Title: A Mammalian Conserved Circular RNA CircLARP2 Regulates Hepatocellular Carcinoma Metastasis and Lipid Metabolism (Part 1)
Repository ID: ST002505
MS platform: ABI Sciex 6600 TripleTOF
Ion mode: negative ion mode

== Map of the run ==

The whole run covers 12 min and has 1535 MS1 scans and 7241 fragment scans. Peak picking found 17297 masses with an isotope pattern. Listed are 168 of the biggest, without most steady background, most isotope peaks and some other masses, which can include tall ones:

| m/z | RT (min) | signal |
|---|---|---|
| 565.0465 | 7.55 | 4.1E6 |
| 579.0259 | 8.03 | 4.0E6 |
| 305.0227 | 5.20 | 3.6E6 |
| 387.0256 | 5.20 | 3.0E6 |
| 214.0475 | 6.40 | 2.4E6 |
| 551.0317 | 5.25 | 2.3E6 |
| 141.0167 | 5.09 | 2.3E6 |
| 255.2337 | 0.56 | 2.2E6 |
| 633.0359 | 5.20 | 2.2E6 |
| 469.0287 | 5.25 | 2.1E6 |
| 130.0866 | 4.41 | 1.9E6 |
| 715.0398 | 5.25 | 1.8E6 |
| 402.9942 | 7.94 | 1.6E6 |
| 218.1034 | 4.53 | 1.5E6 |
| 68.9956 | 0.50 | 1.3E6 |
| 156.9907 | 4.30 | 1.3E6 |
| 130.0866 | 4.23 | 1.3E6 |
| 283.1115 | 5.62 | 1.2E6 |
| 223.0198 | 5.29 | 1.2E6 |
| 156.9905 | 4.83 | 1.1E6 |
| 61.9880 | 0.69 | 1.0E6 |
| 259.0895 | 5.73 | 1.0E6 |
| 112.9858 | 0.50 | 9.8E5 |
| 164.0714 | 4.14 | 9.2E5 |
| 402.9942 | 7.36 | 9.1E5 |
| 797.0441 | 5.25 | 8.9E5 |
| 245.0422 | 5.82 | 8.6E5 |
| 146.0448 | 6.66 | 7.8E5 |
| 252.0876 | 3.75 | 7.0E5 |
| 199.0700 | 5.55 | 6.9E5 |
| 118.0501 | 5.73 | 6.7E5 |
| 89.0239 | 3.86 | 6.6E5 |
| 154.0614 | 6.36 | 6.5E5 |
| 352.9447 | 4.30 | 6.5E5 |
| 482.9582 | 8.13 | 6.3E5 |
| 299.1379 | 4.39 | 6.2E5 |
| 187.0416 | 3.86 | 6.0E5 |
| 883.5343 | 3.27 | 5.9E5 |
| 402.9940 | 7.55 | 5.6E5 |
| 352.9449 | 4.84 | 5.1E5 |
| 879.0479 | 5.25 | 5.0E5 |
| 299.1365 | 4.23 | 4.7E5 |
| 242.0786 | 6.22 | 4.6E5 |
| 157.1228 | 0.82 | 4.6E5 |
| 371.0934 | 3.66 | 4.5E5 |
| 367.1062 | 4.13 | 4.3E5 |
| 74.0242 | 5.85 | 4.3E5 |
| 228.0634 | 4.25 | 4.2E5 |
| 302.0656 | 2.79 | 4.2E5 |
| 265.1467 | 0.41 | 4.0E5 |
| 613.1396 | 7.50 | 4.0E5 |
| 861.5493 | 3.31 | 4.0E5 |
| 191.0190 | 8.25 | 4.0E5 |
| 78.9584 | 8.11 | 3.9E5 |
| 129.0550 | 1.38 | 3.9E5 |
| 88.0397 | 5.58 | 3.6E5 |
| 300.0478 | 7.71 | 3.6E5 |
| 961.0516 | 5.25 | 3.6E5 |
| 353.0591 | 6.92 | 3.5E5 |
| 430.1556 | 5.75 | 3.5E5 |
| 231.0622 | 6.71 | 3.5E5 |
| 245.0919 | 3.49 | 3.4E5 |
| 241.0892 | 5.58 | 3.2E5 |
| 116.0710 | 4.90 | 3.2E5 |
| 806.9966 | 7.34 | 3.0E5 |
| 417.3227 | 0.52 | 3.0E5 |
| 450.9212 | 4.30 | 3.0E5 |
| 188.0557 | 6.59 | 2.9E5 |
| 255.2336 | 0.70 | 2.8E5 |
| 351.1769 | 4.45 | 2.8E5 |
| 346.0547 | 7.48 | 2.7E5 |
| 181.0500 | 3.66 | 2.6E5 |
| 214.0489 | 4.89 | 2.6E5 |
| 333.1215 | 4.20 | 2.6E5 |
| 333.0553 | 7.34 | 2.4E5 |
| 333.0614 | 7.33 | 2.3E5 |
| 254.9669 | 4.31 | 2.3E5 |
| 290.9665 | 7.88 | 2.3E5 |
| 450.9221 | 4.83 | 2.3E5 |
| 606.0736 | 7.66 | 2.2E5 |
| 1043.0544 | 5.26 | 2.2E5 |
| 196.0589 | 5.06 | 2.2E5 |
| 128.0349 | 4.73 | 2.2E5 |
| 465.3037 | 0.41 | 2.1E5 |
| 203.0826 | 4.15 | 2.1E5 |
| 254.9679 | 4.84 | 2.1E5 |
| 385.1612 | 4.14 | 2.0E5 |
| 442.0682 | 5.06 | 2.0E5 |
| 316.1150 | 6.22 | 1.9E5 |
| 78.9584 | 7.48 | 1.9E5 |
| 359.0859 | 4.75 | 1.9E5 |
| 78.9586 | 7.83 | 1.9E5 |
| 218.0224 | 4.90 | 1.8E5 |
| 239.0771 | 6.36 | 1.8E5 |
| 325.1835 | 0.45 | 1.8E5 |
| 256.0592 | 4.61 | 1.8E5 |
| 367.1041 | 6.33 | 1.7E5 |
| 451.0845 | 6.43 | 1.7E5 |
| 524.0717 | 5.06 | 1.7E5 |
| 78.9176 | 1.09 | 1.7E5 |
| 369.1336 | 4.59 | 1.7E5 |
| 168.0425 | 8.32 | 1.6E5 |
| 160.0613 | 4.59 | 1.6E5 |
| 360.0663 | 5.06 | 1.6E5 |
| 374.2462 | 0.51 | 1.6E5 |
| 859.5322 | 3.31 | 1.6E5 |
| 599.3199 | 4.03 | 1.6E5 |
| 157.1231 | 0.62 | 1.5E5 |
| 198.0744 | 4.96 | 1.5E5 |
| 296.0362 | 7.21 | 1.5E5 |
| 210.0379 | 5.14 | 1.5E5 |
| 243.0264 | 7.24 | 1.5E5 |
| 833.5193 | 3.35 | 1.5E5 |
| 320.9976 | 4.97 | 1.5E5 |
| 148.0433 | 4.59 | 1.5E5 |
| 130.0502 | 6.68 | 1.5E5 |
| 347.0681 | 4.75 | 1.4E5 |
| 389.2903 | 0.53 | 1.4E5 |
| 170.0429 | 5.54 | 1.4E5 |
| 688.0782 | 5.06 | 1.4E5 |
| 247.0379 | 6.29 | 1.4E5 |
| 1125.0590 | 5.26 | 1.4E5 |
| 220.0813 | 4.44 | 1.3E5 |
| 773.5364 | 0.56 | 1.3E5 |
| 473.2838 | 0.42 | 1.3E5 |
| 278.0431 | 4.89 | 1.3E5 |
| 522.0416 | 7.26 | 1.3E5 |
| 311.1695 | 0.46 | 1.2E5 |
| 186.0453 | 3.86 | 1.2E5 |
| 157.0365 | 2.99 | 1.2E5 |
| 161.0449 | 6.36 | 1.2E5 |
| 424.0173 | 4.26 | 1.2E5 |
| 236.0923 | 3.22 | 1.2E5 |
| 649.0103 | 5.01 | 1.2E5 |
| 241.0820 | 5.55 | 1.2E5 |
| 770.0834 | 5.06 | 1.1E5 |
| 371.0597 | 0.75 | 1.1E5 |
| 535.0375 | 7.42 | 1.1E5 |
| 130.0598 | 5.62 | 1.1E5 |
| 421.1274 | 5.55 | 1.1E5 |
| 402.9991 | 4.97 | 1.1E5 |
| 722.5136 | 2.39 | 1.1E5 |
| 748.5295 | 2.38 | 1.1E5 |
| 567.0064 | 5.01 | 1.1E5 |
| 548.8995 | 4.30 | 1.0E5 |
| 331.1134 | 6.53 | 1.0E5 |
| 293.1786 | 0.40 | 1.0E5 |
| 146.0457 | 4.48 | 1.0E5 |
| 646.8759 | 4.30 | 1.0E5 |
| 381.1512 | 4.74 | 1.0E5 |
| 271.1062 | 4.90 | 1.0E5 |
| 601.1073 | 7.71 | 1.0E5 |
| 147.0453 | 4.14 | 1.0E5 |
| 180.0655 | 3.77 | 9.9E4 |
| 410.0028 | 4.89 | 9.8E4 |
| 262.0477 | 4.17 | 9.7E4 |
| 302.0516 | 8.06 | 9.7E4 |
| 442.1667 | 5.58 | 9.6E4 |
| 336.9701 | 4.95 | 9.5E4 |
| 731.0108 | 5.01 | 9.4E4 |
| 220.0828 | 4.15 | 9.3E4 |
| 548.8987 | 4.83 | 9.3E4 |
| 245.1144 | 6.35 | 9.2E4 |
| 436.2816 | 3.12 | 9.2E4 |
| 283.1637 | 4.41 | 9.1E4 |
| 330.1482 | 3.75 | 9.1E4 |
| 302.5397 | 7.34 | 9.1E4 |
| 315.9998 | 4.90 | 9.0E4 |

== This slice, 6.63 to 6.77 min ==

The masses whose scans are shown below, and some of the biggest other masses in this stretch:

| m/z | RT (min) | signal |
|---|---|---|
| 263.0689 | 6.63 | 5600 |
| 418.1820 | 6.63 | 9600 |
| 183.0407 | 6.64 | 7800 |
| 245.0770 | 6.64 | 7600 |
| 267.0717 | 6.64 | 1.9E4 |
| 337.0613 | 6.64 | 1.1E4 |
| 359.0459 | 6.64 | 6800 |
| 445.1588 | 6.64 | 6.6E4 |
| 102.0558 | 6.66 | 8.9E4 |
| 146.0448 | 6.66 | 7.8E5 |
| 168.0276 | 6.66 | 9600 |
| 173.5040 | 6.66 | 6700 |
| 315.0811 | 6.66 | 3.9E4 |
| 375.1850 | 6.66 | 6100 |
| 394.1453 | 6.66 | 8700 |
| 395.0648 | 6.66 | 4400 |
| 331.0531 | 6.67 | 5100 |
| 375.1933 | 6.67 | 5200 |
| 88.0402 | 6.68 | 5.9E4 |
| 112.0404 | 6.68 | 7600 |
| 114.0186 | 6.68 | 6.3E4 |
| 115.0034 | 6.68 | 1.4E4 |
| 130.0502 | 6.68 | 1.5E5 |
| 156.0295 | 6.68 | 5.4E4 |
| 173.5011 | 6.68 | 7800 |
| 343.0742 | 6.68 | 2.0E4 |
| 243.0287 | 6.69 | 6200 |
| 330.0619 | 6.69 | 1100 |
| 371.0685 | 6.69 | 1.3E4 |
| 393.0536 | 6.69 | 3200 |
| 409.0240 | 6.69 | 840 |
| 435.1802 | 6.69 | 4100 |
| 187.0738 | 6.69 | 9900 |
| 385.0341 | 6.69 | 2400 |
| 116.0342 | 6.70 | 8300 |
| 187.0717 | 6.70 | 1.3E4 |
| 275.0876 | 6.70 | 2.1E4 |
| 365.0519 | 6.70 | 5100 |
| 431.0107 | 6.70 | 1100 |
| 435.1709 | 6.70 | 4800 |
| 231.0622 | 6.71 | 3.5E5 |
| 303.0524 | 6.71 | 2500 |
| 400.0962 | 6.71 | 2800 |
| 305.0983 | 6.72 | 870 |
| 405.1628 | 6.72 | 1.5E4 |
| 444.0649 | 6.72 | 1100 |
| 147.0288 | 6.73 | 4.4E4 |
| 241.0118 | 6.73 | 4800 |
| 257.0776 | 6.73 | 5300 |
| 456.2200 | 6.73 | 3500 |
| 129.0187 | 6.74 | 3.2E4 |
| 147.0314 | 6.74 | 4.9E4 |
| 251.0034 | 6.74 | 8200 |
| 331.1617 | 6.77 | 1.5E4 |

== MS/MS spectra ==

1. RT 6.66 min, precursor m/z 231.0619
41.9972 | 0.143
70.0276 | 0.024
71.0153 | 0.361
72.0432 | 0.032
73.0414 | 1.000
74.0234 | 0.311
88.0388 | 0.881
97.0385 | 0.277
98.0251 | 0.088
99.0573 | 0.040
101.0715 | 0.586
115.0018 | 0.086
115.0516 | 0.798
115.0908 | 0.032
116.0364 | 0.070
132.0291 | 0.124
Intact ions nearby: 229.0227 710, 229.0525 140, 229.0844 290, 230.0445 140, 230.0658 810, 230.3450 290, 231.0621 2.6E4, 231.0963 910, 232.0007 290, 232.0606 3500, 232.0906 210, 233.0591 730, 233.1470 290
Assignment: Likely 2-[(2-acetamidoacetyl)amino]butanedioic acid, CC(=O)NCC(=O)NC(CC(=O)O)C(=O)O or a close isomer (C8H12N2O6, [M-H]-). Likely class: Carboxylic acids and derivatives.
Fragment ions: 132.0291: C4H6NO4- (loss of C4H5NO2); 116.0364: C4H6NO3-; 115.0516: C4H7N2O2-; 101.0715: C4H9N2O-; 98.0251: C4H4NO2-; 74.0234: C2H4NO2-; 73.0414: C2H5N2O-; 41.9972: CNO-

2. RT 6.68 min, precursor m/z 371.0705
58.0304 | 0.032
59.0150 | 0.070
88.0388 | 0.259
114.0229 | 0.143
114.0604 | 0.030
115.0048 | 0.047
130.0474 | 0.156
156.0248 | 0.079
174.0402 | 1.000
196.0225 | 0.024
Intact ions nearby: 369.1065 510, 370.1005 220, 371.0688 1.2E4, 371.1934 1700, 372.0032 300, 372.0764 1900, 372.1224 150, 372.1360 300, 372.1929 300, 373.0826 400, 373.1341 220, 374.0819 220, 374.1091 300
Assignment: Tentatively PyroGlu-Glu, O=C(O)CCC(NC(=O)C1CCC(=O)N1)C(=O)O or a related isomer (C10H14N2O6, [M+CF3COO]-). Likely class: Carboxylic acids and derivatives. This ion alone may not settle the call.
Fragment ions: 174.0402: C6H8NO5-; 59.0150: C2H3O2-

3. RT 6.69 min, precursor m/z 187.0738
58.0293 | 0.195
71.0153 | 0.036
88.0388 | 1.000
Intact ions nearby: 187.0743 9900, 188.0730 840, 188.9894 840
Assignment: The ion is C7H11N2O4-. A better scan would help confirm this. Much of the strong signal is not assigned to this ion.

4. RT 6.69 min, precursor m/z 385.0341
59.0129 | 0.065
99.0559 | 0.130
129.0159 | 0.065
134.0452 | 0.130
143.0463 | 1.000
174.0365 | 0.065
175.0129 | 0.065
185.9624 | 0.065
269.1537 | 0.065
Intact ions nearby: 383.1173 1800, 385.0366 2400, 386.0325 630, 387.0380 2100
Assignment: By mass alone: 99.0559 C4H7N2O-, 59.0129 C2H3O2-.

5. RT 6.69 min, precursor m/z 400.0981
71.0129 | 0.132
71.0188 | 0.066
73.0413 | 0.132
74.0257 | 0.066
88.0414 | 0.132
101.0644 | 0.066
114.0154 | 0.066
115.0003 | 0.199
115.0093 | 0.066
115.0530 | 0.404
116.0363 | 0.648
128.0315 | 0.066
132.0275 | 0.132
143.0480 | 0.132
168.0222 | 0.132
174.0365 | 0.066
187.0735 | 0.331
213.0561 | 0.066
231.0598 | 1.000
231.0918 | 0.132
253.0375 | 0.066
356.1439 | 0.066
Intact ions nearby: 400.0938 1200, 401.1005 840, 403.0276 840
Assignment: By mass alone: 88.0414 C3H6NO2-, 74.0257 C2H4NO2-, 73.0413 C2H5N2O-, 71.0129 C3H3O2-.

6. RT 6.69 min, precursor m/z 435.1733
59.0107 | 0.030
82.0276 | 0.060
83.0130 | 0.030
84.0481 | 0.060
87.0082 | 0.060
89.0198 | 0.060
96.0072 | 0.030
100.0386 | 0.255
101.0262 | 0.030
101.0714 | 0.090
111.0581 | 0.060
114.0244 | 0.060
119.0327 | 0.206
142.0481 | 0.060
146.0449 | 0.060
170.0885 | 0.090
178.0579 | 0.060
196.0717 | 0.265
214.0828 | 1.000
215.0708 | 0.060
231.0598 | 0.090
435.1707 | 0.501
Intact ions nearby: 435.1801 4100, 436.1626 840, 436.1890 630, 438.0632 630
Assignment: Ion C16H27N4O10-, likely [M-H]- of C16H28N4O10; structure open. A better scan would help confirm this.
Fragment ions: 435.1707: precursor; 215.0708: C13H11O3-; 214.0828: C8H12N3O4-; 196.0717: C8H10N3O3-; 146.0449: C5H8NO4-; 101.0714: C4H9N2O-; 87.0082: C3H3O3-

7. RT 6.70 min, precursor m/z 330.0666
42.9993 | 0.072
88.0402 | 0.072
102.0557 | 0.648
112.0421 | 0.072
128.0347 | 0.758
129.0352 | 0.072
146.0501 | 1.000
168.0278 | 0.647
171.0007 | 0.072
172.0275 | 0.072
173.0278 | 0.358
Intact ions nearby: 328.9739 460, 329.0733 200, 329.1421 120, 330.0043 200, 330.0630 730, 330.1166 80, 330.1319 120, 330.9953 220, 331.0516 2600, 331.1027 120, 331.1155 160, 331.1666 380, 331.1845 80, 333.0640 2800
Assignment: By mass alone: 128.0347 C5H6NO3-, 102.0557 C4H8NO2-, 88.0402 C3H6NO2-.

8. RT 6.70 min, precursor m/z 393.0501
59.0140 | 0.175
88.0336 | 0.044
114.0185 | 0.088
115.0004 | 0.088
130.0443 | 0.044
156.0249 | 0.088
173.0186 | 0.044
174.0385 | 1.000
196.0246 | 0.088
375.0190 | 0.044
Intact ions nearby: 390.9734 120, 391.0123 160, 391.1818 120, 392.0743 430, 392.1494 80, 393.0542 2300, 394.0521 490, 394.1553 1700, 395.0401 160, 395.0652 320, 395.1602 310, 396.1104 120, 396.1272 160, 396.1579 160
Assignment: By mass alone: 114.0185 C4H4NO3-, 59.0140 C2H3O2-.

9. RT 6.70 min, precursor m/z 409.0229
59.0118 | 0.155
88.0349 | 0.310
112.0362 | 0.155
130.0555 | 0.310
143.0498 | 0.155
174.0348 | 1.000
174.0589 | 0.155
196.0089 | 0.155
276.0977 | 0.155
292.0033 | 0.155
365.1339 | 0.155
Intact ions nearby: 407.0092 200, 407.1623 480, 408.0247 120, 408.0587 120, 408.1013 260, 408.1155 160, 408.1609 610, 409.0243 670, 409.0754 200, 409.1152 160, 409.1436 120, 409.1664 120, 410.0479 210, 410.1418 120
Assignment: Formula candidates: C16H8F3N4O4S-, score 0.55. If right, neutral C16H9F3N4O4S, [M-H]-. Under C16H8F3N4O4S-: assigned ions: 292.0033 C14H5F3NOS-, 143.0498 C10H7O-. The spectrum may be mixed.

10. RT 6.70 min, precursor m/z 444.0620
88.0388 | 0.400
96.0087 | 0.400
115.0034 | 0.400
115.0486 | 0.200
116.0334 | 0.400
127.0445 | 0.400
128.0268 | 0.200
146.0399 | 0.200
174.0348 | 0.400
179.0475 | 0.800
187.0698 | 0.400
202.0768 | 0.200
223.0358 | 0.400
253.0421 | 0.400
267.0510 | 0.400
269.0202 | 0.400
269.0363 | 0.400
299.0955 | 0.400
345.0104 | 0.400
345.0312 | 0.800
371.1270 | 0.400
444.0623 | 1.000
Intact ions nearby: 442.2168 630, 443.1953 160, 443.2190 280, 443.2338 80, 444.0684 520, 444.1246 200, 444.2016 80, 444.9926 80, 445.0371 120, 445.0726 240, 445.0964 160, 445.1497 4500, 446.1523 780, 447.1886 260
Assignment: Formula only (level 4): ion C18H12ClFN7O4-; adduct uncertain.
Fragment ions: 444.0623: precursor; 299.0955: C15H12FN4O2-; 202.0768: C11H9FN3-; 146.0399: C9H5FN-; 115.0034: C4H3O4-; 96.0087: C4H2NO2-

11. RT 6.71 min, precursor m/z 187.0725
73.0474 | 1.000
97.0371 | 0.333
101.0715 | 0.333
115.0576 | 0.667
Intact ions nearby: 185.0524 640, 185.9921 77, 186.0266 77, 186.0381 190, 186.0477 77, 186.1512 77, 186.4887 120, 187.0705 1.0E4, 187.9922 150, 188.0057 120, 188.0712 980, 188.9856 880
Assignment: Tentative composition C7H11N2O4-. Much of the strong signal is not assigned to this ion.

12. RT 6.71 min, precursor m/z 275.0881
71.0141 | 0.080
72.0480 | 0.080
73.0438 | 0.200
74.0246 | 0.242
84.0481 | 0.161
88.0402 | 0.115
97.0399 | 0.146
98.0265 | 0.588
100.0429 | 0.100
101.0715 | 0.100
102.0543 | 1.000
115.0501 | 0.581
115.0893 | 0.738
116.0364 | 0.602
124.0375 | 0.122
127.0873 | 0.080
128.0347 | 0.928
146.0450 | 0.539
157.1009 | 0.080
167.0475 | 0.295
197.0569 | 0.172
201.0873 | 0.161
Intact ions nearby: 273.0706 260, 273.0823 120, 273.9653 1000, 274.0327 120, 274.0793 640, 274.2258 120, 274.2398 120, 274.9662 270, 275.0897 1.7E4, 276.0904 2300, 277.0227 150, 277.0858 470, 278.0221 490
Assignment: The ion is C10H15N2O7-. Likely class: Carboxylic acids and derivatives.
Fragment ions: 201.0873: C8H13N2O4- (loss of C2H2O3); 197.0569: C8H9N2O4- (loss of C2H6O3); 146.0450: C5H8NO4-; 128.0347: C5H6NO3-; 127.0873: C6H11N2O-; 116.0364: C4H6NO3-; 115.0501: C4H7N2O2-; 101.0715: C4H9N2O-; 97.0399: C4H5N2O-; 88.0402: C3H6NO2-; 74.0246: C2H4NO2-; 71.0141: C3H3O2-

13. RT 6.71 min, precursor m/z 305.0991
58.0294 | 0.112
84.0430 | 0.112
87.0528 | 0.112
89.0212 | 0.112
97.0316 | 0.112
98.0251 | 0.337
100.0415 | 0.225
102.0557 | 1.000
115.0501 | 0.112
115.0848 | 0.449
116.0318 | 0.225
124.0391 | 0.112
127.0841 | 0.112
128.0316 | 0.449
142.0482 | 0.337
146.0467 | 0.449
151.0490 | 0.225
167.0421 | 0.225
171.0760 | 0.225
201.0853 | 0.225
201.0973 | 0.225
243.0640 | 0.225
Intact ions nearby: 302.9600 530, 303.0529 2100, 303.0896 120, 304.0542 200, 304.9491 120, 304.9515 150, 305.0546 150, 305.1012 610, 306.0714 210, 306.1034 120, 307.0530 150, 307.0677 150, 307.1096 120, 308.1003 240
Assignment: Tentative composition C11H17N2O8-. This ion alone may not settle the call.

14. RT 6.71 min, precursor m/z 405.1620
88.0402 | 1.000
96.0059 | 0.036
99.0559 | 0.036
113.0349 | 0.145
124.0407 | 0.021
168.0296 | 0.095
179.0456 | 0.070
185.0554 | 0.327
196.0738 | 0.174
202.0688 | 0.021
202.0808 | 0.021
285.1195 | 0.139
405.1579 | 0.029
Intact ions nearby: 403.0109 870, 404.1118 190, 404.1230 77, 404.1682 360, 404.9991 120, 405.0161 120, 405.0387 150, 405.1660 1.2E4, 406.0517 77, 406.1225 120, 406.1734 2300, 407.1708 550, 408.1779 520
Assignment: Ion C15H25N4O9-, likely [M-H]- of C15H26N4O9; structure open.
Fragment ions: 405.1579: precursor; 185.0554: C7H9N2O4-; 179.0456: C8H7N2O3-; 168.0296: C7H6NO4-; 113.0349: C4H5N2O2-; 88.0402: C3H6NO2-
Ranked candidates for C15H26N4O9 [M-H]-: CC(=O)NC1C(NC(=O)CC(N)C(=O)NC(C)C(=O)O)OC(CO)C(O)C1O (in silico): 0.16; none of these: 0.84

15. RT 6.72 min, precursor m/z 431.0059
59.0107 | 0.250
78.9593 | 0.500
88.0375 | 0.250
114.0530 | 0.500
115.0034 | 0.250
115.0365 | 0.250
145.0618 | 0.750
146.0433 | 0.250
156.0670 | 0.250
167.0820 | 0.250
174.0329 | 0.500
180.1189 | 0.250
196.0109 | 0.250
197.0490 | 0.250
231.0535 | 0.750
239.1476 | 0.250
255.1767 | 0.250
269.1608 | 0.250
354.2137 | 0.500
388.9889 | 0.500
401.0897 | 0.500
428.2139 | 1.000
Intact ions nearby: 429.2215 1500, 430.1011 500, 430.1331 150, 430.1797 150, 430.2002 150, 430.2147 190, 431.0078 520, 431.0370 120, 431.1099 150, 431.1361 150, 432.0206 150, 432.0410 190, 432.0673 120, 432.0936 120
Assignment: By mass alone: 115.0034 C4H3O4-. The spectrum may be mixed.

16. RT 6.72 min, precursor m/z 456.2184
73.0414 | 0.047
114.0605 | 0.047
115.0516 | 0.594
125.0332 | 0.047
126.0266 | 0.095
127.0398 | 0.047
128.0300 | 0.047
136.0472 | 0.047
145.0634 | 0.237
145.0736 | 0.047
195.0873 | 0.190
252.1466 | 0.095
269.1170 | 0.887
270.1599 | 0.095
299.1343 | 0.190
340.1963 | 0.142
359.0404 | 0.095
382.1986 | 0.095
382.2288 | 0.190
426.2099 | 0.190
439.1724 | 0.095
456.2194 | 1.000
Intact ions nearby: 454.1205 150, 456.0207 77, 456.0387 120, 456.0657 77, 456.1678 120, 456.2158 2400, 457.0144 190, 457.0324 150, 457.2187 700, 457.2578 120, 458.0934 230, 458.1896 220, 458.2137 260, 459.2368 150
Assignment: Mass differences fit CH2O to 426.2099. By mass alone: 73.0414 C2H5N2O-.

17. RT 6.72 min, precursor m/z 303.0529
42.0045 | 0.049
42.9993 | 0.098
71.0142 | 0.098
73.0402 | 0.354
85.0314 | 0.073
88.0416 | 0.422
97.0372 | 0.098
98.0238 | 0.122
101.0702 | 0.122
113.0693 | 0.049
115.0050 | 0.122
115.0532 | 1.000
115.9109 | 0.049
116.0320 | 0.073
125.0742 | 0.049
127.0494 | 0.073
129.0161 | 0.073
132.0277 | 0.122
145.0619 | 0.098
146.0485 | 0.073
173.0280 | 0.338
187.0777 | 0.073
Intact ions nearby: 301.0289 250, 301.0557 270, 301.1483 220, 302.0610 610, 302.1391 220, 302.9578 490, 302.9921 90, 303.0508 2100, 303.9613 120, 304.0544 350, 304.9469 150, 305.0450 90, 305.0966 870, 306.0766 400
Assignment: By mass alone: 88.0416 C3H6NO2-, 73.0402 C2H5N2O-, 71.0142 C3H3O2-.

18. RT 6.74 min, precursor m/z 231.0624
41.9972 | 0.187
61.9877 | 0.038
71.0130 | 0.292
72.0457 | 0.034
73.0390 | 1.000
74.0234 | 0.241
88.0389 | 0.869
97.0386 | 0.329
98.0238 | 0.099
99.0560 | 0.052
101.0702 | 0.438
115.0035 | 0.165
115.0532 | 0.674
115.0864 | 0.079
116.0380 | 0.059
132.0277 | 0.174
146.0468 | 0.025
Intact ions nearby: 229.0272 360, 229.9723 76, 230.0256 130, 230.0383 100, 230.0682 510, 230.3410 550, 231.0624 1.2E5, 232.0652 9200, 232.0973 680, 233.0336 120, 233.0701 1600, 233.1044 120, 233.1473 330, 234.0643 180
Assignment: By mass alone: 115.0864 C5H11N2O-, 115.0035 C4H3O4-, 99.0560 C4H7N2O-, 74.0234 C2H4NO2-, 71.0130 C3H3O2-. Often a marker: 74.0234 (glycinate); isomers are possible.

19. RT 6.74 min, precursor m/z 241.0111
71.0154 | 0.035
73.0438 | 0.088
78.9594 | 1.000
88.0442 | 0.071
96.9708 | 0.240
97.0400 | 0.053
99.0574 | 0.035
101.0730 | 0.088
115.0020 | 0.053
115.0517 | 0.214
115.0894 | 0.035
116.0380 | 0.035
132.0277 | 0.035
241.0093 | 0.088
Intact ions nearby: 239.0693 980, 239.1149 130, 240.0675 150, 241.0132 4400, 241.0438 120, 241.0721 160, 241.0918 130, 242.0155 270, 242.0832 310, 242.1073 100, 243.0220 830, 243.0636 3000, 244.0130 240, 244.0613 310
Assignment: Ion C6H10O8P-, likely [M-H]- of C6H11O8P; structure open. A better scan would help confirm this.
Fragment ions: 241.0093: precursor; 96.9708: H2O4P-; 78.9594: O3P-

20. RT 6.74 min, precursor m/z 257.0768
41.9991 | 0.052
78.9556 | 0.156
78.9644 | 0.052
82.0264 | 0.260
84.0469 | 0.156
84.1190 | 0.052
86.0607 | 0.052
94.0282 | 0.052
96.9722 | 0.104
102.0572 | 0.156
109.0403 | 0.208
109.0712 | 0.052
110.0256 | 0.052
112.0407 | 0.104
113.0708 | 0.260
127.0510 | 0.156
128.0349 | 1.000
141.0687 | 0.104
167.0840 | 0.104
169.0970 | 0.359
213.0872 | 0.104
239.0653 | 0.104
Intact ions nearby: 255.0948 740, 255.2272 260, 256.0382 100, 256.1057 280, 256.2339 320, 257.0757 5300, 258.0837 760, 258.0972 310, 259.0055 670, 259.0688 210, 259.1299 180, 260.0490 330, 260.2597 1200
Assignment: The ion is C10H13N2O6-. Likely class: Carboxylic acids and derivatives.
Fragment ions: 239.0653: C10H11N2O5- (loss of H2O); 213.0872: C9H13N2O4- (loss of CO2); 169.0970: C8H13N2O2- (loss of C2O4); 128.0349: C5H6NO3-; 127.0510: C5H7N2O2-; 113.0708: C5H9N2O-; 112.0407: C5H6NO2-; 110.0256: C5H4NO2-; 109.0403: C5H5N2O-; 102.0572: C4H8NO2-; 86.0607: C4H8NO-; 41.9991: CNO-

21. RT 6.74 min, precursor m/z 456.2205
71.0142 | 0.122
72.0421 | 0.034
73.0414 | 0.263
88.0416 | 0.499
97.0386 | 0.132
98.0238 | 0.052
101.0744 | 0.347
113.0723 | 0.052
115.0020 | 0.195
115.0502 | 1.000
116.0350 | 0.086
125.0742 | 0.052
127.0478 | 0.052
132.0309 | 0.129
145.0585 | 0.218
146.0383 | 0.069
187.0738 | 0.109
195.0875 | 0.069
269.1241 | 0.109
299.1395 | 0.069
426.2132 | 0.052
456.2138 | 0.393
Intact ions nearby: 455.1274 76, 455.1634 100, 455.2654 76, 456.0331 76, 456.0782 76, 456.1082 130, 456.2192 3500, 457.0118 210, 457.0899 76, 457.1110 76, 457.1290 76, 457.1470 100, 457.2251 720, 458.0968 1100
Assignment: By mass alone: 116.0350 C4H6NO3-, 115.0502 C4H7N2O2-, 113.0723 C5H9N2O-, 88.0416 C3H6NO2-, 73.0414 C2H5N2O-, 71.0142 C3H3O2-.

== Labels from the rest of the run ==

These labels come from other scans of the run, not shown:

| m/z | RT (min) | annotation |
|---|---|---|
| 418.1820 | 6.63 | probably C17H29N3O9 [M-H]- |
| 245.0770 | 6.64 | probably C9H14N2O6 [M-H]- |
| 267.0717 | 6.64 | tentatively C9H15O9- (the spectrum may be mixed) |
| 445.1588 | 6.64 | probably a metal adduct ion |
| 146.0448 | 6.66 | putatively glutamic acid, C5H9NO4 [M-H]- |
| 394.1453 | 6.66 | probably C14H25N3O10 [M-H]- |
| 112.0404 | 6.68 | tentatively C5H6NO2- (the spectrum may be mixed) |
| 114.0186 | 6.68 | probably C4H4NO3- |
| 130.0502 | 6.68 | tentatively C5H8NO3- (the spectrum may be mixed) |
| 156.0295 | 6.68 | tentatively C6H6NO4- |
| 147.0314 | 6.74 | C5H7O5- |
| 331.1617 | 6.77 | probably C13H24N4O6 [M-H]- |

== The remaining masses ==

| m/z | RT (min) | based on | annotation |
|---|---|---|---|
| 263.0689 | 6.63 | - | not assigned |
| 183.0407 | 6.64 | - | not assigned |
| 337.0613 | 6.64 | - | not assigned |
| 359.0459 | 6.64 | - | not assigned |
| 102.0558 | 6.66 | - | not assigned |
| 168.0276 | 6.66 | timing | probably [M+Na-2H]- of the molecule that gives 146.0448 (putatively glutamic acid) |
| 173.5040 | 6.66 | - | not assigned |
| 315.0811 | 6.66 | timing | probably [2M+Na-2H]- of the molecule that gives 146.0448 (putatively glutamic acid) |
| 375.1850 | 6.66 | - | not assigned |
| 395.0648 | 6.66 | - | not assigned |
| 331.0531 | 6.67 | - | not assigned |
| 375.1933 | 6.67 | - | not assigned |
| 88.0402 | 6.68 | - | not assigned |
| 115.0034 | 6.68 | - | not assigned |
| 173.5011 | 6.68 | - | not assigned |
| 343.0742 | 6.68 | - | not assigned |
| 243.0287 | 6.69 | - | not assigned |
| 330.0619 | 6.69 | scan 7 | not assigned |
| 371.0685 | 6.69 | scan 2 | tentatively PyroGlu-Glu or an isomer, C10H14N2O6 [M+CF3COO]- |
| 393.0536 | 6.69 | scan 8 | not assigned |
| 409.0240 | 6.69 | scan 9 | not assigned |
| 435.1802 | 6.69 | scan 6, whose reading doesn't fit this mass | not assigned |
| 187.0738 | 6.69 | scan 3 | probably C7H11N2O4- (the spectrum may be mixed) |
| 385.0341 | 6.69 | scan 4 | not assigned |
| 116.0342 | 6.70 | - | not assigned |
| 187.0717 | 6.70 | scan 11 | tentatively C7H11N2O4- (the spectrum may be mixed) |
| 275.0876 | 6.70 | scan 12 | C10H15N2O7- |
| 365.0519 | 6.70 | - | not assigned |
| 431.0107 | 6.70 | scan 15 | not assigned |
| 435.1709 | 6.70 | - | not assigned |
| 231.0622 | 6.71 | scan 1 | likely 2-[(2-acetamidoacetyl)amino]butanedioic acid or an isomer, C8H12N2O6 [M-H]- |
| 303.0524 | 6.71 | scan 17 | not assigned |
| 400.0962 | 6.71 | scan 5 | not assigned |
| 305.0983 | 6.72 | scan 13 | tentatively C11H17N2O8- |
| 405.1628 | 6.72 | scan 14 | probably C15H26N4O9 [M-H]- |
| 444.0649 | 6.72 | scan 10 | C18H12ClFN7O4- |
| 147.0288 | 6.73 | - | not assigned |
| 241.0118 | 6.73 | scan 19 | probably C6H11O8P [M-H]- |
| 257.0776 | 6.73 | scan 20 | C10H13N2O6- |
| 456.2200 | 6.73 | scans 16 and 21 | not assigned |
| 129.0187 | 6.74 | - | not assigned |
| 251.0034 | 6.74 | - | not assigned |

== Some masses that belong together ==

- At 6.66 min, 3 masses probably come from one molecule, putatively glutamic acid (C5H9NO4): 146.0448 [M-H]-, 168.0276 [M+Na-2H]- and 315.0811 [2M+Na-2H]-.